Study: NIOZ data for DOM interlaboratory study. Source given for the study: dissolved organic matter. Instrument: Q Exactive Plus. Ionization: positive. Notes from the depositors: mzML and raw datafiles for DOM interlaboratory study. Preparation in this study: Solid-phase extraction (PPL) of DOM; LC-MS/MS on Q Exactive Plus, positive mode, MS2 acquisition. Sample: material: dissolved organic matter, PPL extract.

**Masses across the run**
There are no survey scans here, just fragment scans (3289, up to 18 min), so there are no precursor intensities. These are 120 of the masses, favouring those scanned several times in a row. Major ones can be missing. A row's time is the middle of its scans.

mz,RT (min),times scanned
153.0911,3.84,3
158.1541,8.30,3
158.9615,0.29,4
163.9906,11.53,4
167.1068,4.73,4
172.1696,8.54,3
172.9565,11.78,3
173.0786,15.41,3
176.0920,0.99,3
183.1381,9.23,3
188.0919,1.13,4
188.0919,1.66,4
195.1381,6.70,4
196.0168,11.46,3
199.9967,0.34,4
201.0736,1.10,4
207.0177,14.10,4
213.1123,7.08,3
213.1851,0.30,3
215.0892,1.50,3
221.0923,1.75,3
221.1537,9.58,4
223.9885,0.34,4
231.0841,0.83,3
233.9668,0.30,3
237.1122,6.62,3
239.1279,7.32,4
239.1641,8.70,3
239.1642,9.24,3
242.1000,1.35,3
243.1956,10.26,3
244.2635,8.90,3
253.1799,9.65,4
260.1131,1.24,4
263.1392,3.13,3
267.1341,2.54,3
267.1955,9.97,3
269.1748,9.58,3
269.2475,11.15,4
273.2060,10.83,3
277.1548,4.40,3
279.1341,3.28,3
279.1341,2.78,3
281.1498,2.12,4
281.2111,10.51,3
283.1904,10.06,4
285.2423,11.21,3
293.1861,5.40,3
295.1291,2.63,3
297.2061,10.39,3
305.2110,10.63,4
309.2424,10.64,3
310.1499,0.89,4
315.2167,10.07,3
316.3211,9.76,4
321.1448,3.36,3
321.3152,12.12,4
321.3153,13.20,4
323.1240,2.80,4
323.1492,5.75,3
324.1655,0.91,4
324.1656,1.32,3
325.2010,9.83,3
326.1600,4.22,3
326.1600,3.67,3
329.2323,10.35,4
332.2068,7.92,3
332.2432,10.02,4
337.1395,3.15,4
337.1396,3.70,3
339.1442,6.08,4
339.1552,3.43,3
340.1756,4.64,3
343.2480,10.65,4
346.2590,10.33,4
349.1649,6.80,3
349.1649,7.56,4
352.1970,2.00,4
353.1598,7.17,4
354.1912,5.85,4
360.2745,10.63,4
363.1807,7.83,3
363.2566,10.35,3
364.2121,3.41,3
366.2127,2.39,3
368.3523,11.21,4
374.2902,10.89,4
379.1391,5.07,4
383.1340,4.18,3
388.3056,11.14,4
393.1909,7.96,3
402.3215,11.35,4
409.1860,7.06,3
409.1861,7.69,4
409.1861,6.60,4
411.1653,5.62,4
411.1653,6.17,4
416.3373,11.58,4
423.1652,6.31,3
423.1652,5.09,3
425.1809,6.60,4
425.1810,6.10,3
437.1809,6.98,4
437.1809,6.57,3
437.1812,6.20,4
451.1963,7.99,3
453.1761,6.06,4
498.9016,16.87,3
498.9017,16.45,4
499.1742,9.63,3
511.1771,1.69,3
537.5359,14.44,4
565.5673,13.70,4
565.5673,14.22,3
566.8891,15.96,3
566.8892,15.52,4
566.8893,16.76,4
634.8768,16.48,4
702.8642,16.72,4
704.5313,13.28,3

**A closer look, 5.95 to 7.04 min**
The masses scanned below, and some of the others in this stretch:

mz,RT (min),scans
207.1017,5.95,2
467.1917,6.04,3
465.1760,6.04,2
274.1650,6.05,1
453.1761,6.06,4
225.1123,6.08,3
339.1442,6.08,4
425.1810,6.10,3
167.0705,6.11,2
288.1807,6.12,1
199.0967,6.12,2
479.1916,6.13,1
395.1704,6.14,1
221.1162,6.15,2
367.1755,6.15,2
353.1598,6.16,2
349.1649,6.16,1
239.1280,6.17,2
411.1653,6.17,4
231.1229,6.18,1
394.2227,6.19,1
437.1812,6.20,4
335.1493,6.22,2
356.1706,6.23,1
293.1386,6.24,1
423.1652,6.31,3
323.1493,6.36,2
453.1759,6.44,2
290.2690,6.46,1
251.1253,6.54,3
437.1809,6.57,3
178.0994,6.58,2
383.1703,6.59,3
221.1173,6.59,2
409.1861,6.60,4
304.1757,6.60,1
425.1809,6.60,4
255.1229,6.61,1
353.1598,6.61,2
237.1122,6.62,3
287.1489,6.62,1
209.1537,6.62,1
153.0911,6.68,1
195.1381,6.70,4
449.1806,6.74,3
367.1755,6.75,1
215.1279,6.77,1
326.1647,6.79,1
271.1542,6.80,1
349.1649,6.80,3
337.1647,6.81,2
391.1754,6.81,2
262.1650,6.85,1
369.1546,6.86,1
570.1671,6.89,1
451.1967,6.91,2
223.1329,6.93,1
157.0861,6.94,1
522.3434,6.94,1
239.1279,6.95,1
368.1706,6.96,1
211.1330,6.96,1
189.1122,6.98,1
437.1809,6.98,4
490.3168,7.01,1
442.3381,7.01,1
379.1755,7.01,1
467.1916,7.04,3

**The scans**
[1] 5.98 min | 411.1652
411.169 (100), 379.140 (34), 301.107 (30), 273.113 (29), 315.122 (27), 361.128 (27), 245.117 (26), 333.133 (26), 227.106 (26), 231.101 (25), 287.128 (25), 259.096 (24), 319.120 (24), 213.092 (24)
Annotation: Ion C20H27O9+, likely [M+H]+ of C20H26O9; structure open. Confidence 0.91.
Peak assignments:
  m/z 213.092 C14H13O2+ (C6H14O7 lost)
  m/z 227.106 C15H15O2+ (C5H12O7 lost)
  m/z 245.117 C15H17O3+ (C5H10O6 lost)
  m/z 273.113 C16H17O4+ (C4H10O5 lost)
  m/z 287.128 C17H19O4+ (C3H8O5 lost)
  m/z 301.107 C17H17O5+
  m/z 379.140 C19H23O8+ (CH4O lost)
  m/z 411.169 precursor

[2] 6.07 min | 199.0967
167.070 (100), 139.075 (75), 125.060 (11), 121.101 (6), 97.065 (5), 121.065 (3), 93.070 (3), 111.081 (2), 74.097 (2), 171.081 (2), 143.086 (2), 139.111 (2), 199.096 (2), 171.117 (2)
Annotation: Ion C10H15O4+, likely [M+H]+ of C10H14O4; structure open. Confidence 0.89.
Peak assignments:
  m/z 97.065 C6H9O+ (C4H6O3 lost)
  m/z 121.101 C9H13+ (CH2O4 lost)
  m/z 125.060 C7H9O2+ (C3H6O2 lost)
  m/z 139.075 C8H11O2+ (C2H4O2 lost)
  m/z 167.070 C9H11O3+ (CH4O lost)
  m/z 199.096 precursor

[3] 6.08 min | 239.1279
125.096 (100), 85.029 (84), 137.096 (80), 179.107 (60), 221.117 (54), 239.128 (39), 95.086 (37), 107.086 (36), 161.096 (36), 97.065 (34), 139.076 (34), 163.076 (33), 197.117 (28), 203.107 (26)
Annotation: Ion C13H19O4+, likely [M+H]+ of C13H18O4; structure open. Confidence 0.96.
Peak assignments:
  m/z 85.029 C4H5O2+ (C9H14O2 lost)
  m/z 95.086 C7H11+ (C6H8O4 lost)
  m/z 97.065 C6H9O+ (C7H10O3 lost)
  m/z 107.086 C8H11+ (C5H8O4 lost)
  m/z 125.096 C8H13O+ (C5H6O3 lost)
  m/z 137.096 C9H13O+ (C4H6O3 lost)
  m/z 139.076 C8H11O2+ (C5H8O2 lost)
  m/z 161.096 C11H13O+ (C2H6O3 lost)
  m/z 163.076 C10H11O2+ (C3H8O2 lost)
  m/z 179.107 C11H15O2+ (C2H4O2 lost)
  m/z 197.117 C11H17O3+ (C2H2O lost)
  m/z 203.107 C13H15O2+ (2 H2O lost)
  m/z 221.117 C13H17O3+ (H2O lost)
  m/z 239.128 precursor

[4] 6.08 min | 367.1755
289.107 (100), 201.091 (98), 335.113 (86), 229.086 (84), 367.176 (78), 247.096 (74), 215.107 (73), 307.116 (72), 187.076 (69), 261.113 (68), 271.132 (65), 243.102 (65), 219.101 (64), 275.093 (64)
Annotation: The ion is C19H27O7+. Confidence 0.94.
Peak assignments:
  m/z 187.076 C12H11O2+ (C7H16O5 lost)
  m/z 201.091 C13H13O2+ (C6H14O5 lost)
  m/z 215.107 C14H15O2+ (C5H12O5 lost)
  m/z 261.113 C15H17O4+ (C4H10O3 lost)
  m/z 289.107 C16H17O5+
  m/z 367.176 precursor

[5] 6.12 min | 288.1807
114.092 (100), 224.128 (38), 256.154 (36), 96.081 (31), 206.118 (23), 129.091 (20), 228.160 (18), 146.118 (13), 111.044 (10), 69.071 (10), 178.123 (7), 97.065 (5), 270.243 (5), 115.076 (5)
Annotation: Ion C14H26NO5+, likely [M+H]+ of C14H25NO5; structure open. Confidence 1.00. Class: Fatty Acyls.
Peak assignments:
  m/z 69.071 C5H9+
  m/z 96.081 C6H10N+ (C8H16O5 lost)
  m/z 97.065 C6H9O+ (C8H17NO4 lost)
  m/z 111.044 C6H7O2+ (C8H19NO3 lost)
  m/z 114.092 C6H12NO+ (C8H14O4 lost)
  m/z 115.076 C6H11O2+ (C8H15NO3 lost)
  m/z 129.091 C7H13O2+ (C7H13NO3 lost)
  m/z 146.118 C7H16NO2+ (C7H10O3 lost)
  m/z 178.123 C11H16NO+
  m/z 206.118 C12H16NO2+
  m/z 224.128 C12H18NO3+
  m/z 228.160 C12H22NO3+ (C2H4O2 lost)
  m/z 256.154 C13H22NO4+ (CH4O lost)
Chance of each structure for C14H25NO5 [M+H]+:
  COC(=O)CCCCCNC(=O)CCCCCC(=O)O (in silico) 0.10
  COC(=O)CCCCCNC(=O)CCCCC(=O)OC (in silico) 0.05
  not listed 0.85

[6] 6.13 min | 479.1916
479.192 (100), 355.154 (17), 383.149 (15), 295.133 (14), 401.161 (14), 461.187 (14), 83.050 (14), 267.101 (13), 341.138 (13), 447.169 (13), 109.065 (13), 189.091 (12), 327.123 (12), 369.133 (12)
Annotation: Ion formula probably C24H31O10+. Confidence 0.90.
Peak assignments:
  m/z 83.050 C5H7O+
  m/z 109.065 C7H9O+
  m/z 189.091 C12H13O2+
  m/z 355.154 C21H23O5+ (C3H8O5 lost)
  m/z 401.161 C22H25O7+ (C2H6O3 lost)
  m/z 479.192 precursor

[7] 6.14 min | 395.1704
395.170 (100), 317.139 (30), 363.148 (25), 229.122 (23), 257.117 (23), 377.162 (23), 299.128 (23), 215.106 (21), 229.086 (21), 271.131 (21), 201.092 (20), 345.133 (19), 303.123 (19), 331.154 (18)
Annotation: Ion C20H27O8+, likely [M+H]+ of C20H26O8; structure open. Confidence 0.95.
Peak assignments:
  m/z 201.092 C13H13O2+ (C7H14O6 lost)
  m/z 229.086 C14H13O3+ (C6H14O5 lost)
  m/z 229.122 C15H17O2+ (C5H10O6 lost)
  m/z 303.123 C17H19O5+ (C3H8O3 lost)
  m/z 317.139 C18H21O5+ (C2H6O3 lost)
  m/z 345.133 C19H21O6+
  m/z 395.170 precursor

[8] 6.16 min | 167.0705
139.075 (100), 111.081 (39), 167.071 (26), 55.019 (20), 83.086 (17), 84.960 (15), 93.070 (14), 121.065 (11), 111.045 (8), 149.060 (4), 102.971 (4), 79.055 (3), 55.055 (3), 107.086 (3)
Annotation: The ion is C9H11O3+. Confidence 1.00.
Peak assignments:
  m/z 55.019 C3H3O+ (C6H8O2 lost)
  m/z 83.086 C6H11+ (C3O3 lost)
  m/z 93.070 C7H9+ (C2H2O3 lost)
  m/z 111.045 C6H7O2+ (C3H4O lost)
  m/z 111.081 C7H11O+ (C2O2 lost)
  m/z 121.065 C8H9O+ (CH2O2 lost)
  m/z 139.075 C8H11O2+ (CO lost)
  m/z 167.071 precursor

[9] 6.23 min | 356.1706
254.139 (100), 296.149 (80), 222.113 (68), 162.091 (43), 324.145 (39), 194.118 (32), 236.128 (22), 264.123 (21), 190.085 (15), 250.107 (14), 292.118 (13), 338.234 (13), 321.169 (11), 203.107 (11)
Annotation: Ion C17H26NO7+, likely [M+H]+ of C17H25NO7; structure open. Confidence 0.86.
Peak assignments:
  m/z 162.091 C10H12NO+ (C7H14O6 lost)
  m/z 194.118 C11H16NO2+ (C6H10O5 lost)
  m/z 203.107 C13H15O2+ (C4H11NO5 lost)
  m/z 222.113 C12H16NO3+ (C5H10O4 lost)
  m/z 236.128 C13H18NO3+ (C4H8O4 lost)
  m/z 250.107 C13H16NO4+ (C4H10O3 lost)
  m/z 254.139 C13H20NO4+ (C4H6O3 lost)
  m/z 264.123 C14H18NO4+ (C3H8O3 lost)
  m/z 292.118 C15H18NO5+
  m/z 296.149 C15H22NO5+ (C2H4O2 lost)
  m/z 324.145 C16H22NO6+ (CH4O lost)

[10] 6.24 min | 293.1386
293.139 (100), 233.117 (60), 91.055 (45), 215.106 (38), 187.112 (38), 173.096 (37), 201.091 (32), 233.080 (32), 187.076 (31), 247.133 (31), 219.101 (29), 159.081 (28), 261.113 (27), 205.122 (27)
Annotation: The ion is C16H21O5+. Confidence 1.00.
Peak assignments:
  m/z 91.055 C7H7+
  m/z 159.081 C11H11O+ (C5H10O4 lost)
  m/z 173.096 C12H13O+ (C4H8O4 lost)
  m/z 187.076 C12H11O2+ (C4H10O3 lost)
  m/z 187.112 C13H15O+ (C3H6O4 lost)
  m/z 201.091 C13H13O2+ (C3H8O3 lost)
  m/z 205.122 C13H17O2+ (C3H4O3 lost)
  m/z 215.106 C14H15O2+ (C2H6O3 lost)
  m/z 261.113 C15H17O4+ (CH4O lost)
  m/z 293.139 precursor

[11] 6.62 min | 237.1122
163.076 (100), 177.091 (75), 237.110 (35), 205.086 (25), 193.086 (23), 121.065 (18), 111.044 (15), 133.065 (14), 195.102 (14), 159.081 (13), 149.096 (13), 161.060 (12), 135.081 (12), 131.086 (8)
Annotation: The ion is C13H17O4+. Confidence 1.00.
Peak assignments:
  m/z 111.044 C6H7O2+ (C7H10O2 lost)
  m/z 121.065 C8H9O+ (C5H8O3 lost)
  m/z 131.086 C10H11+ (C3H6O4 lost)
  m/z 133.065 C9H9O+ (C4H8O3 lost)
  m/z 135.081 C9H11O+ (C4H6O3 lost)
  m/z 149.096 C10H13O+ (C3H4O3 lost)
  m/z 159.081 C11H11O+ (C2H6O3 lost)
  m/z 161.060 C10H9O2+ (C3H8O2 lost)
  m/z 163.076 C10H11O2+ (C3H6O2 lost)
  m/z 177.091 C11H13O2+ (C2H4O2 lost)
  m/z 193.086 C11H13O3+ (C2H4O lost)
  m/z 195.102 C11H15O3+ (C2H2O lost)
  m/z 205.086 C12H13O3+ (CH4O lost)
  m/z 237.110 precursor

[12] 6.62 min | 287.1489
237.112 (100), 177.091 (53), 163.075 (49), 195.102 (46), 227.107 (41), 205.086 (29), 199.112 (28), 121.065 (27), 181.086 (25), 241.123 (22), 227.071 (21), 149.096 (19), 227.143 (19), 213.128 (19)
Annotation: Ion C14H23O6+, likely [M+H]+ of C14H22O6; structure open. Confidence 0.96.
Peak assignments:
  m/z 121.065 C8H9O+ (C6H14O5 lost)
  m/z 149.096 C10H13O+ (C4H10O5 lost)
  m/z 177.091 C11H13O2+
  m/z 181.086 C10H13O3+ (C4H10O3 lost)
  m/z 195.102 C11H15O3+ (C3H8O3 lost)
  m/z 205.086 C12H13O3+
  m/z 237.112 C13H17O4+

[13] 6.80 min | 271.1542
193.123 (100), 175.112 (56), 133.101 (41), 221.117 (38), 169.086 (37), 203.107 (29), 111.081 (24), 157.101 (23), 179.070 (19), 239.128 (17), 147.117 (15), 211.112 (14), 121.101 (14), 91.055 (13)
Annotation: Ion C14H23O5+, likely [M+H]+ of C14H22O5; structure open. Confidence 0.96.
Peak assignments:
  m/z 91.055 C7H7+ (C7H16O5 lost)
  m/z 111.081 C7H11O+ (C7H12O4 lost)
  m/z 121.101 C9H13+ (C5H10O5 lost)
  m/z 133.101 C10H13+ (C4H10O5 lost)
  m/z 147.117 C11H15+ (C3H8O5 lost)
  m/z 157.101 C12H13+
  m/z 169.086 C9H13O3+ (C5H10O2 lost)
  m/z 175.112 C12H15O+
  m/z 193.123 C12H17O2+ (C2H6O3 lost)
  m/z 203.107 C13H15O2+
  m/z 221.117 C13H17O3+
  m/z 239.128 C13H19O4+ (CH4O lost)

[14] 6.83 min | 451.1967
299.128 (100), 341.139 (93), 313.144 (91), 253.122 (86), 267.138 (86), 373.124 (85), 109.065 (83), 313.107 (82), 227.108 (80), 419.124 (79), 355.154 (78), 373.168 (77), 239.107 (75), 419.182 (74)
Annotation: The ion is C23H31O9+. Confidence 0.94.
Peak assignments:
  m/z 109.065 C7H9O+
  m/z 227.108 C15H15O2+
  m/z 239.107 C16H15O2+
  m/z 267.138 C18H19O2+ (C5H12O7 lost)
  m/z 299.128 C18H19O4+ (C5H12O5 lost)
  m/z 313.144 C19H21O4+ (C4H10O5 lost)
  m/z 341.139 C20H21O5+

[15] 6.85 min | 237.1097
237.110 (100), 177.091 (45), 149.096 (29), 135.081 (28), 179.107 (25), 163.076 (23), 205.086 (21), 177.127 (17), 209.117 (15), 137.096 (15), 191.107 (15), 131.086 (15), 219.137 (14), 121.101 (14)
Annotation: Ion C11H18NaO4+, likely [M+Na]+ of C11H18O4; structure open. Another ion of the same compound would help confirm this. Confidence 0.92.
Peak assignments:
  m/z 121.101 C9H13+ (C2H5NaO4 lost)
  m/z 131.086 C10H11+
  m/z 135.081 C9H11O+
  m/z 137.096 C9H13O+ (C2H5NaO3 lost)
  m/z 149.096 C10H13O+
  m/z 163.076 C10H11O2+
  m/z 177.091 C11H13O2+
  m/z 179.107 C11H15O2+
  m/z 237.110 precursor

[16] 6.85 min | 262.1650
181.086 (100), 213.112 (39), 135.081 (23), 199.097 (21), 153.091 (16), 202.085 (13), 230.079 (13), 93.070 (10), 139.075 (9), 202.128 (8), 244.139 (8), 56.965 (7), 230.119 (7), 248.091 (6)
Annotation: Ion C12H24NO5+, likely [M+NH4]+ of C12H20O5; structure open. Confidence 0.92.
Peak assignments:
  m/z 93.070 C7H9+
  m/z 135.081 C9H11O+
  m/z 139.075 C8H11O2+
  m/z 153.091 C9H13O2+
  m/z 181.086 C10H13O3+
  m/z 199.097 C10H15O4+
  m/z 213.112 C11H17O4+

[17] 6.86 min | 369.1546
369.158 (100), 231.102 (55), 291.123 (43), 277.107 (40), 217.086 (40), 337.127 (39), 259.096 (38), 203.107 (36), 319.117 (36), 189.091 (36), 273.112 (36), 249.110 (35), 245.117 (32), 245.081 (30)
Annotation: The ion is C18H25O8+. Confidence 0.99.
Peak assignments:
  m/z 189.091 C12H13O2+ (C6H12O6 lost)
  m/z 203.107 C13H15O2+ (C5H10O6 lost)
  m/z 217.086 C13H13O3+ (C5H12O5 lost)
  m/z 231.102 C14H15O3+ (C4H10O5 lost)
  m/z 245.117 C15H17O3+ (C3H8O5 lost)
  m/z 291.123 C16H19O5+ (C2H6O3 lost)
  m/z 369.158 precursor

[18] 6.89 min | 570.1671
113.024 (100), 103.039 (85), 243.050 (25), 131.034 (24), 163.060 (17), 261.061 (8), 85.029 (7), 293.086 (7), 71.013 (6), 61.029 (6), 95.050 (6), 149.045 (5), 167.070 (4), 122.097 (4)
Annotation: Ion C21H32NO17+, likely [M+NH4]+ of C21H28O17; structure open. Confidence 0.89. Class: Carboxylic acids and derivatives.
Peak assignments:
  m/z 61.029 C2H5O2+
  m/z 71.013 C3H3O2+
  m/z 85.029 C4H5O2+
  m/z 95.050 C6H7O+
  m/z 103.039 C4H7O3+
  m/z 113.024 C5H5O3+
  m/z 131.034 C5H7O4+
  m/z 149.045 C5H9O5+
  m/z 163.060 C6H11O5+
  m/z 167.070 C9H11O3+
  m/z 243.050 C10H11O7+
  m/z 261.061 C10H13O8+

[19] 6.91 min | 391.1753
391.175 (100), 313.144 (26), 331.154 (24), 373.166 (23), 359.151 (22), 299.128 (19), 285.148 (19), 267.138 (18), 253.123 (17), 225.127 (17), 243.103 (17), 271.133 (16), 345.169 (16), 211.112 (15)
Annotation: The ion is C21H27O7+. Confidence 1.00.
Peak assignments:
  m/z 211.112 C15H15O+ (C6H12O6 lost)
  m/z 225.127 C16H17O+ (C5H10O6 lost)
  m/z 243.103 C15H15O3+ (C6H12O4 lost)
  m/z 253.123 C17H17O2+ (C4H10O5 lost)
  m/z 267.138 C18H19O2+ (C3H8O5 lost)
  m/z 271.133 C17H19O3+ (C4H8O4 lost)
  m/z 299.128 C18H19O4+ (C3H8O3 lost)
  m/z 313.144 C19H21O4+ (C2H6O3 lost)
  m/z 331.154 C19H23O5+ (C2H4O2 lost)
  m/z 359.151 C20H23O6+ (CH4O lost)
  m/z 373.166 C21H25O6+ (H2O lost)
  m/z 391.175 precursor

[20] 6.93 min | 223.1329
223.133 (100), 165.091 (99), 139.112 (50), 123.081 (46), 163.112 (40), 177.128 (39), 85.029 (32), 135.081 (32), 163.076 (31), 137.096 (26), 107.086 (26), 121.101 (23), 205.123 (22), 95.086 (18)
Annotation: Ion C13H19O3+, likely [M+H]+ of C13H18O3; structure open. Confidence 0.84.
Peak assignments:
  m/z 85.029 C4H5O2+ (C9H14O lost)
  m/z 95.086 C7H11+ (C6H8O3 lost)
  m/z 107.086 C8H11+ (C5H8O3 lost)
  m/z 121.101 C9H13+ (C4H6O3 lost)
  m/z 123.081 C8H11O+ (C5H8O2 lost)
  m/z 135.081 C9H11O+ (C4H8O2 lost)
  m/z 137.096 C9H13O+ (C4H6O2 lost)
  m/z 139.112 C9H15O+ (C4H4O2 lost)
  m/z 163.076 C10H11O2+ (C3H8O lost)
  m/z 163.112 C11H15O+ (C2H4O2 lost)
  m/z 165.091 C10H13O2+ (C3H6O lost)
  m/z 177.128 C12H17O+ (CH2O2 lost)
  m/z 205.123 C13H17O2+ (H2O lost)
  m/z 223.133 precursor

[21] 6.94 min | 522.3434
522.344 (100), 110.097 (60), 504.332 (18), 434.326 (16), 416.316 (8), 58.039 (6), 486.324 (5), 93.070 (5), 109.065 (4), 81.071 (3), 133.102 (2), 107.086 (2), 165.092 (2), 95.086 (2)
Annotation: The ion is C29H48NO7+. Confidence 0.99.
Peak assignments:
  m/z 81.071 C6H9+
  m/z 93.070 C7H9+
  m/z 109.065 C7H9O+
  m/z 110.097 C7H12N+
  m/z 416.316 C26H42NO3+ (C3H6O4 lost)
  m/z 486.324 C29H44NO5+ (2 H2O lost)
  m/z 504.332 C29H46NO6+ (H2O lost)
  m/z 522.344 precursor

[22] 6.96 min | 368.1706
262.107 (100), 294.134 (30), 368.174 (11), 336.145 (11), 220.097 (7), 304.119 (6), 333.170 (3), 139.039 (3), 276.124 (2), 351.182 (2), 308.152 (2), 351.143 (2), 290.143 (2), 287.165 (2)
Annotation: The ion is C18H26NO7+. Confidence 1.00.
Peak assignments:
  m/z 220.097 C12H14NO3+ (C6H12O4 lost)
  m/z 262.107 C14H16NO4+ (C4H10O3 lost)
  m/z 294.134 C15H20NO5+ (C3H6O2 lost)
  m/z 304.119 C16H18NO5+
  m/z 336.145 C17H22NO6+ (CH4O lost)
  m/z 368.174 precursor

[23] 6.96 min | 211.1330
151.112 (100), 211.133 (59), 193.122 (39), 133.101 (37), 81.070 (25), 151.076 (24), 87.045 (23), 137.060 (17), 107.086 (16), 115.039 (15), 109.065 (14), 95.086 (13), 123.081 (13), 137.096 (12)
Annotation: Level 3: C12H18O3 | [M+H]+ | Jasmonic acid or isomer | CCC=CCC1C(=O)CCC1CC(=O)O. Class: Lipids and lipid-like molecules > Fatty Acyls.
Peak assignments:
  m/z 81.070 C6H9+ (C6H10O3 lost)
  m/z 95.086 C7H11+ (C5H8O3 lost)
  m/z 107.086 C8H11+ (C4H8O3 lost)
  m/z 109.065 C7H9O+ (C5H10O2 lost)
  m/z 123.081 C8H11O+ (C4H8O2 lost)
  m/z 133.101 C10H13+ (C2H6O3 lost)
  m/z 137.060 C8H9O2+ (C4H10O lost)
  m/z 151.076 C9H11O2+ (C3H8O lost)
  m/z 151.112 C10H15O+ (C2H4O2 lost)
  m/z 193.122 C12H17O2+ (H2O lost)
  m/z 211.133 precursor

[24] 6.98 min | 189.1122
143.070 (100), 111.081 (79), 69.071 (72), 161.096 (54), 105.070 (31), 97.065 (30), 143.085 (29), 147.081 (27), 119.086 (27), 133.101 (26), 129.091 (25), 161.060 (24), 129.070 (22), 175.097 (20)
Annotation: Ion C9H17O4+, likely [M+H]+ of C9H16O4; structure open. Confidence 0.93.
Peak assignments:
  m/z 69.071 C5H9+ (C4H8O4 lost)
  m/z 97.065 C6H9O+ (C3H8O3 lost)
  m/z 105.070 C8H9+
  m/z 111.081 C7H11O+ (C2H6O3 lost)
  m/z 129.091 C7H13O2+ (C2H4O2 lost)
  m/z 143.070 C7H11O3+ (C2H6O lost)
  m/z 175.097 C8H15O4+ (CH2 lost)

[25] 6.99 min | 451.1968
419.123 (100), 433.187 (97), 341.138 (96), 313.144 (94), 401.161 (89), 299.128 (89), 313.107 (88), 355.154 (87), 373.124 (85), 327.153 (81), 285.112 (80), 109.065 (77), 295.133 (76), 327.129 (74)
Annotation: Ion formula probably C23H31O9+. Confidence 0.58.
Peak assignments:
  m/z 109.065 C7H9O+
  m/z 299.128 C18H19O4+ (C5H12O5 lost)
  m/z 313.144 C19H21O4+ (C4H10O5 lost)
  m/z 355.154 C21H23O5+
  m/z 401.161 C22H25O7+
  m/z 433.187 C23H29O8+ (H2O lost)

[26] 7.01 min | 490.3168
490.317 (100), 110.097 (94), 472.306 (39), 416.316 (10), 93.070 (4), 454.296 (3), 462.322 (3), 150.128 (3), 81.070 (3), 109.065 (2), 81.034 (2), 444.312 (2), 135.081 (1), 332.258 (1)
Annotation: The ion is C28H44NO6+. Confidence 1.00.
Peak assignments:
  m/z 93.070 C7H9+
  m/z 110.097 C7H12N+
  m/z 416.316 C26H42NO3+ (C2H2O3 lost)
  m/z 472.306 C28H42NO5+ (H2O lost)
  m/z 490.317 precursor

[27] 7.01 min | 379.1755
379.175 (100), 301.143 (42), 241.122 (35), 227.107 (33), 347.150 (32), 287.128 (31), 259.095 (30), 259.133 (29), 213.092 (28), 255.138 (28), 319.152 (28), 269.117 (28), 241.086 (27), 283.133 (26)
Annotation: Ion C20H27O7+, likely [M+H]+ of C20H26O7; structure open. Confidence 0.95.
Peak assignments:
  m/z 213.092 C14H13O2+ (C6H14O5 lost)
  m/z 227.107 C15H15O2+ (C5H12O5 lost)
  m/z 241.122 C16H17O2+ (C4H10O5 lost)
  m/z 259.133 C16H19O3+ (C4H8O4 lost)
  m/z 269.117 C17H17O3+
  m/z 283.133 C18H19O3+
  m/z 347.150 C19H23O6+ (CH4O lost)
  m/z 379.175 precursor

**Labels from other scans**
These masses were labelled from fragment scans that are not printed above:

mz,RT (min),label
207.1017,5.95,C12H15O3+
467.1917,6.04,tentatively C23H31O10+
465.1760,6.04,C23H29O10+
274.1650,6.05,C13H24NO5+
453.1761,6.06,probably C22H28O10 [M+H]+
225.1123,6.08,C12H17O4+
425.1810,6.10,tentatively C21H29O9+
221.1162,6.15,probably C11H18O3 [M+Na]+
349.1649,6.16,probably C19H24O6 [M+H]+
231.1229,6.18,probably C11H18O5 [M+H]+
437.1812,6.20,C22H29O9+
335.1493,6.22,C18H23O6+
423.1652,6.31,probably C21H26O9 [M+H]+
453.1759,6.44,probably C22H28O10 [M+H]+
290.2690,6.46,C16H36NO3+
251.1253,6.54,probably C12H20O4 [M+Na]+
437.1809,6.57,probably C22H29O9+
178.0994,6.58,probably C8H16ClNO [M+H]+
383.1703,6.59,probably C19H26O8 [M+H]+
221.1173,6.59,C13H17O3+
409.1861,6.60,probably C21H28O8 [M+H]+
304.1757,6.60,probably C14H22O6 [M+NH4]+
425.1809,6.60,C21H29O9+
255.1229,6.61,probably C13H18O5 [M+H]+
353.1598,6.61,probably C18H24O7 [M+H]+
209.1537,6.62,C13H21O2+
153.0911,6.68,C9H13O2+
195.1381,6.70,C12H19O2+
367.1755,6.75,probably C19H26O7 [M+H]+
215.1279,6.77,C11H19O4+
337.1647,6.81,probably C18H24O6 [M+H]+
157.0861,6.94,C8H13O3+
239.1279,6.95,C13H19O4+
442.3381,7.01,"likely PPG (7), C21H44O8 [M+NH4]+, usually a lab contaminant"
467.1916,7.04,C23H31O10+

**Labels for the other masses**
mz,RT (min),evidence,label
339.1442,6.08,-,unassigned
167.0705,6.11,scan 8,C9H11O3+
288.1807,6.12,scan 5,probably C14H25NO5 [M+H]+
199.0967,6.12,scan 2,probably C10H14O4 [M+H]+
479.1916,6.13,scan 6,tentatively C24H31O10+
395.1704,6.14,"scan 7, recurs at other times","probably C20H26O8 [M+H]+ (perhaps background, or a peak's tail)"
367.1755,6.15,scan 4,C19H27O7+
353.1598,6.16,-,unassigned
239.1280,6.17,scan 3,probably C13H18O4 [M+H]+
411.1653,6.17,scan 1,probably C20H26O9 [M+H]+
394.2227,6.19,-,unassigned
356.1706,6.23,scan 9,probably C17H25NO7 [M+H]+
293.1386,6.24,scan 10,C16H21O5+
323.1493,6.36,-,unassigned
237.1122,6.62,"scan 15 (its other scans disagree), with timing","probably C11H18O4 [M+Na]+, though it may just be [M+H-H2O]+ of the molecule that gives 255.1229 (C13H18O5)"
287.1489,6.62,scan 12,probably C14H22O6 [M+H]+
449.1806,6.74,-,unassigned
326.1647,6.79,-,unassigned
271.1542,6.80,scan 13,probably C14H22O5 [M+H]+
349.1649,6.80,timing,probably [M+H-H2O]+ of the molecule that gives 367.1755 (C19H26O7)
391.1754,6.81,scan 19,C21H27O7+
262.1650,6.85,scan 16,probably C12H20O5 [M+NH4]+
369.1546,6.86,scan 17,C18H25O8+
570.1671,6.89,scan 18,probably C21H28O17 [M+NH4]+
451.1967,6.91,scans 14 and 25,C23H31O9+
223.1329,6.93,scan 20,probably C13H18O3 [M+H]+
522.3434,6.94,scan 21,C29H48NO7+
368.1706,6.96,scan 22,C18H26NO7+
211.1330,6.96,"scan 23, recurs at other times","tentatively Jasmonic acid or an isomer, C12H18O3 [M+H]+ (perhaps background, or a peak's tail)"
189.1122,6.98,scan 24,probably C9H16O4 [M+H]+
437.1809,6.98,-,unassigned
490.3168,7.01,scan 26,C28H44NO6+
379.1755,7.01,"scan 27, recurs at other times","probably C20H26O7 [M+H]+ (perhaps background, or a peak's tail)"

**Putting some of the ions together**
- At 6.75 min, 2 masses probably come from one molecule, C19H26O7: 367.1755 [M+H]+ and 349.1649 [M+H-H2O]+.